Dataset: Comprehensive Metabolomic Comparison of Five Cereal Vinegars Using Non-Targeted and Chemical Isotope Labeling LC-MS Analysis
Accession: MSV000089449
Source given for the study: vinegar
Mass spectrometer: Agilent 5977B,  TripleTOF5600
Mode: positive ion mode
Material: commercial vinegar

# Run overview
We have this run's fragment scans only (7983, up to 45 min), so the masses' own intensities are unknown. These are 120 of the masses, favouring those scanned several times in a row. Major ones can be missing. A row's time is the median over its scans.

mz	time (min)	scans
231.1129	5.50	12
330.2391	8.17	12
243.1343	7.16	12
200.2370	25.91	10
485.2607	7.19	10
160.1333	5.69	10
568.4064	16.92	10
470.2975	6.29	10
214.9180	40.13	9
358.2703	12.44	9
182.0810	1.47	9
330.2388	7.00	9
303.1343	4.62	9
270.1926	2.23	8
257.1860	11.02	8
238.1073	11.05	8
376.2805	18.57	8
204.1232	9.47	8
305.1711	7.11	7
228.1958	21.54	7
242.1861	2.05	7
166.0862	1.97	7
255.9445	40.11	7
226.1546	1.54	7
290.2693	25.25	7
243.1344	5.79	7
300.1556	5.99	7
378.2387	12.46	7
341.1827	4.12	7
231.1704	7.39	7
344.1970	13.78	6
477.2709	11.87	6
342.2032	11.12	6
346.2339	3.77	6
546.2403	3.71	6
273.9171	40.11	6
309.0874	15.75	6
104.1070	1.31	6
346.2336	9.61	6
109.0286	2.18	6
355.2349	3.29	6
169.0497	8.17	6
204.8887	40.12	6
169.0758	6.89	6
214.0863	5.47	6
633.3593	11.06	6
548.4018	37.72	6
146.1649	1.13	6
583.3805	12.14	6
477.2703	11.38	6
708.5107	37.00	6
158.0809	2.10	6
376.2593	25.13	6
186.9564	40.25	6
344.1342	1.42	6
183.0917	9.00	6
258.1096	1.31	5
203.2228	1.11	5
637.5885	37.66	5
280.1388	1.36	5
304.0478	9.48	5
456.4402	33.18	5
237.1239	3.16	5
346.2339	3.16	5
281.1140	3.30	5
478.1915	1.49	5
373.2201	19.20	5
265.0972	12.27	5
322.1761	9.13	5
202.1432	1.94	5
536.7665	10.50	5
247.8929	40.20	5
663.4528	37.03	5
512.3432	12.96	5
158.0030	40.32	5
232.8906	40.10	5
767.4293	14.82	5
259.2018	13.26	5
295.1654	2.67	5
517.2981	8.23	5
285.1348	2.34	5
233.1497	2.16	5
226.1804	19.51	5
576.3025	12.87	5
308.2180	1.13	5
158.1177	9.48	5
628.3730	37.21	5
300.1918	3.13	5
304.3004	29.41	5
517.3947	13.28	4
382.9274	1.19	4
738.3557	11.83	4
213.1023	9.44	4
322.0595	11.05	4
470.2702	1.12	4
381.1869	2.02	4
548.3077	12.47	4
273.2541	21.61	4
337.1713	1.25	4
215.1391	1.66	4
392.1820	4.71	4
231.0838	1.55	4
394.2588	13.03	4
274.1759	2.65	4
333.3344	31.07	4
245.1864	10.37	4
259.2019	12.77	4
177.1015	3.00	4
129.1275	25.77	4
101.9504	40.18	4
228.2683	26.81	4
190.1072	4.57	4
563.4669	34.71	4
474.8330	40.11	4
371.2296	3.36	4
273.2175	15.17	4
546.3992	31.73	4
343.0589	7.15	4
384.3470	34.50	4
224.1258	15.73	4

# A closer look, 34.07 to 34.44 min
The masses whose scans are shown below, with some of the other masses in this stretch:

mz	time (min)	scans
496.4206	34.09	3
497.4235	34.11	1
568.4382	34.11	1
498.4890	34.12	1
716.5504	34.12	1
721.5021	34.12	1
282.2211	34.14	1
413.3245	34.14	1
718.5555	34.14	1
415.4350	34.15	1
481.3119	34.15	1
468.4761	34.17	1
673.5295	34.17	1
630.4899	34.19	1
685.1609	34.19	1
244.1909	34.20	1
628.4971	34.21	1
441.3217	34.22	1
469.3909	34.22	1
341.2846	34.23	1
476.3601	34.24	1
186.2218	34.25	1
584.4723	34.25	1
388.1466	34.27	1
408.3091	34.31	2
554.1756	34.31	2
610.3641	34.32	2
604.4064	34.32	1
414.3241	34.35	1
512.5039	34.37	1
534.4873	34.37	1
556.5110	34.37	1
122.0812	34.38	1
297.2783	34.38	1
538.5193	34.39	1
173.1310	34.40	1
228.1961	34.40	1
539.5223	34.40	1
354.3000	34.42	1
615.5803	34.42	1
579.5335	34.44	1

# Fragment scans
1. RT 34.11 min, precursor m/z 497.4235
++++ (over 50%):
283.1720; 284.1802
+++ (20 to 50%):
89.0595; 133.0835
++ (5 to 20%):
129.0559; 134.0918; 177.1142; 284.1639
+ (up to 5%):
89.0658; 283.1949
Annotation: Best ion formula, uncertain: C26H58NO7+. What was isolated is the M+1 isotope of that ion.

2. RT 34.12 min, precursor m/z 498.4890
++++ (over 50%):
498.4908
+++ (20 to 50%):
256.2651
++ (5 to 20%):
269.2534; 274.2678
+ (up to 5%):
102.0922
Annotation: Best ion formula, uncertain: C31H64NO3+. A better scan would help confirm this.
Peak formulas, by exact mass: 498.4908: precursor; 256.2651: C16H34NO+; 102.0922: C5H12NO+

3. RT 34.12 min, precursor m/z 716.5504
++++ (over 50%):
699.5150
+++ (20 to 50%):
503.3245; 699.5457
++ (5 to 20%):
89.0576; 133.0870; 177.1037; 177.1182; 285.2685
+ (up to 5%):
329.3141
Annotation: Best ion formula, uncertain: C36H78NO12+. The call may need more than this one scan.

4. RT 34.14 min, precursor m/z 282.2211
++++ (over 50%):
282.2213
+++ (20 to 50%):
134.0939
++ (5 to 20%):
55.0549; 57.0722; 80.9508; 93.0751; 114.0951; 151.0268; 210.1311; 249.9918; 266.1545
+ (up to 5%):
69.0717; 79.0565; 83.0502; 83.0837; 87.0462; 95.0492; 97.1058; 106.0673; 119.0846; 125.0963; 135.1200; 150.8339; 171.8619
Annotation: Best ion formula, uncertain: C20H28N+.

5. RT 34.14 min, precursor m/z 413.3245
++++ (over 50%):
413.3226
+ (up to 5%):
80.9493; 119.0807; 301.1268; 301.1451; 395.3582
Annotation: Best ion formula, uncertain: C22H46NaO5+. Another ion of the same compound would help confirm this.

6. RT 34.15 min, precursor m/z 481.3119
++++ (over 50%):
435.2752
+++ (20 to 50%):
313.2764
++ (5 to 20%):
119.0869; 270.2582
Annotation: Best ion formula, uncertain: C25H46NaO7+.
Peak formulas, by exact mass: 435.2752: C23H40NaO6+; 313.2764: C19H37O3+; 119.0869: C9H11+

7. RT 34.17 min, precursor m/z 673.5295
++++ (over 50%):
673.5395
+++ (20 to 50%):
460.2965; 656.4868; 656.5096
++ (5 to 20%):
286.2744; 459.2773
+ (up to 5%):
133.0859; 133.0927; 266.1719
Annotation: Best ion formula, uncertain: C34H74NO11+. What was isolated is the M+1 isotope of that ion.

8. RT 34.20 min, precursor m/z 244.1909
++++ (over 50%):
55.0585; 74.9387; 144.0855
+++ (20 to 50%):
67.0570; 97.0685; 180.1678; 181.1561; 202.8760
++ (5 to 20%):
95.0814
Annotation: Best ion formula, uncertain: C13H26NO3+.

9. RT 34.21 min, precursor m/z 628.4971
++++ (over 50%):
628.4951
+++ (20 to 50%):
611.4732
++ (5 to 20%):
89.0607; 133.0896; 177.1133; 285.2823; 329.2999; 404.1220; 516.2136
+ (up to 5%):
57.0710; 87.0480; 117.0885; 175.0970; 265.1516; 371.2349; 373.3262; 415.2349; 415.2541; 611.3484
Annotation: Mass differences fit NH3 to 611.4732. Fragments with one fitting formula: 89.0607 C4H9O2+. Formula: undetermined. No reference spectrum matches.

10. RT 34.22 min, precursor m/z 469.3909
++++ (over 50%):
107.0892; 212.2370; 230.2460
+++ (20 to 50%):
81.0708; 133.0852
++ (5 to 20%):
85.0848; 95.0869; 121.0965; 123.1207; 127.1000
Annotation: Fragments with one fitting formula: 121.0965 C4H13N2O2+, 95.0869 C7H11+, 81.0708 C6H9+. Formula: undetermined. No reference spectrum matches.

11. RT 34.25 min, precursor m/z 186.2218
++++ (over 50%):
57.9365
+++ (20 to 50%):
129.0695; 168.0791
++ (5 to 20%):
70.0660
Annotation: The ion is C12H28N+. Some main peaks are unassigned, so the spectrum may be mixed.

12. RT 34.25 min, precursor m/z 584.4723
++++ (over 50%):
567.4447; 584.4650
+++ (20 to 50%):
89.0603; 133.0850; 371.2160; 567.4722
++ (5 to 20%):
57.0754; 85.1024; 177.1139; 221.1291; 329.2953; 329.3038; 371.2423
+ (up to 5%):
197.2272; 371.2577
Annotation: Mass differences fit NH3 to 567.4447. Fragments with one fitting formula: 89.0603 C4H9O2+, 85.1024 C6H13+. Formula: undetermined. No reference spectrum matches.

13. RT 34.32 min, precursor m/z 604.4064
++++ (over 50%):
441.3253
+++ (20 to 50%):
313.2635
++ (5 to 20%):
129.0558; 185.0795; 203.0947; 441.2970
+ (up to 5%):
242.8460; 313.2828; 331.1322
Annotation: Best ion formula, uncertain: C31H58NO10+. A better scan would help confirm this.
Peak formulas, by exact mass: 203.0947: C12H13NO2+•; 129.0558: C6H9O3+

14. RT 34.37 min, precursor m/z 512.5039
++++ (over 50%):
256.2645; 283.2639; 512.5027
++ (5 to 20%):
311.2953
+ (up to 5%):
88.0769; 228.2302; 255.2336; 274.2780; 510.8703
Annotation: The ion is C32H66NO3+.
Peak formulas, by exact mass: 512.5027: precursor; 311.2953: C20H39O2+; 283.2639: C18H35O2+; 256.2645: C16H34NO+

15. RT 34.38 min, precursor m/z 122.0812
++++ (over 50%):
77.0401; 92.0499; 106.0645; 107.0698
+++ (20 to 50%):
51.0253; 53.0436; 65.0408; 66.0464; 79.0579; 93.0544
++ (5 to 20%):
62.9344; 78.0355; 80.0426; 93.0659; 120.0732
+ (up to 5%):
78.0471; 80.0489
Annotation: Fragments with one fitting formula: 107.0698 C4H11O3+. Formula: undetermined. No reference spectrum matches.

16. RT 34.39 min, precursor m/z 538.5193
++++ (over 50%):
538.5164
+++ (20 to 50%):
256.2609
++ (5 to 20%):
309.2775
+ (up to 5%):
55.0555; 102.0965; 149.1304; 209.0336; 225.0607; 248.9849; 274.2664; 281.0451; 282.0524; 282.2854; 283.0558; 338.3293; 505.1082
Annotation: The ion is C34H68NO3+. A better scan would help confirm this.

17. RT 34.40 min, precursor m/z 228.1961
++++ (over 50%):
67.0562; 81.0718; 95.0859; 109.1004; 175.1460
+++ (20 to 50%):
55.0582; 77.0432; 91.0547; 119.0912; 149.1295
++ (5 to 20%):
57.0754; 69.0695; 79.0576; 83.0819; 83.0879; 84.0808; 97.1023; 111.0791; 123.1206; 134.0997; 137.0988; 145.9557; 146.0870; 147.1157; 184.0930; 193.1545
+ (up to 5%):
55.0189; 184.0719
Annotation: The ion is C13H26NO2+. Some main peaks are unassigned, so the spectrum may be mixed.

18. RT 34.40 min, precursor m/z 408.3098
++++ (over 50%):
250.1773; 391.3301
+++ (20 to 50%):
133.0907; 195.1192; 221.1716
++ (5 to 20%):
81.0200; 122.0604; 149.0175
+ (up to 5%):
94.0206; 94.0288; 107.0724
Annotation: Best ion formula, uncertain: C24H42NO4+. Some main peaks are unassigned, so the spectrum may be mixed.

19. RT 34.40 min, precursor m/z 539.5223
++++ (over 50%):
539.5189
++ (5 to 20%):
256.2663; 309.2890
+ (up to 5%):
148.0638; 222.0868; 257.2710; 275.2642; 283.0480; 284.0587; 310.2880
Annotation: Best ion formula, uncertain: C34H68NO3+. What was isolated is the M+1 isotope of that ion.

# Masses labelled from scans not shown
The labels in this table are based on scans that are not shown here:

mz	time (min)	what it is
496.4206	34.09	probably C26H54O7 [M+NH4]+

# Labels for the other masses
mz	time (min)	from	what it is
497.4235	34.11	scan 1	perhaps an isotope peak of C26H58NO7+
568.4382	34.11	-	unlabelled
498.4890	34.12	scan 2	tentatively C31H64NO3+
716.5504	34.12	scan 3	tentatively C36H78NO12+
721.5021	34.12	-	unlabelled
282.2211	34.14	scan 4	tentatively C20H28N+
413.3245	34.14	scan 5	tentatively C22H46NaO5+
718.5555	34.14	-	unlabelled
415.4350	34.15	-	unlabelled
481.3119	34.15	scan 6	tentatively C25H46NaO7+
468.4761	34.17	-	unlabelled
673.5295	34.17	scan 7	perhaps an isotope peak of C34H74NO11+
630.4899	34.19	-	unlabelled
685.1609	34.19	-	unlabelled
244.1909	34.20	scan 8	tentatively C13H26NO3+
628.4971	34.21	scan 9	unlabelled
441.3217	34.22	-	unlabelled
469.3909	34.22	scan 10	unlabelled
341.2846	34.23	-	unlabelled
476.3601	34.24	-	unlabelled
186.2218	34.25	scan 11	probably C12H28N+ (the spectrum may be mixed)
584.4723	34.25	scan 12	unlabelled
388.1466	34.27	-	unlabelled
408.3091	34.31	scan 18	tentatively C24H42NO4+ (the spectrum may be mixed)
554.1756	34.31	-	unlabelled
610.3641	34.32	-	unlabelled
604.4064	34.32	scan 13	tentatively C31H58NO10+
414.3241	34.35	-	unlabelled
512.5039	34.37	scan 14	C32H66NO3+
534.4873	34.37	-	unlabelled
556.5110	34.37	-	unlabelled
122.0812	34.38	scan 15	unlabelled
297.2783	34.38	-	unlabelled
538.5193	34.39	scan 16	probably C34H68NO3+
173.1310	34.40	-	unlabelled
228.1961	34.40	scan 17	probably C13H26NO2+ (the spectrum may be mixed)
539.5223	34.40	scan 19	perhaps an isotope peak of C34H68NO3+
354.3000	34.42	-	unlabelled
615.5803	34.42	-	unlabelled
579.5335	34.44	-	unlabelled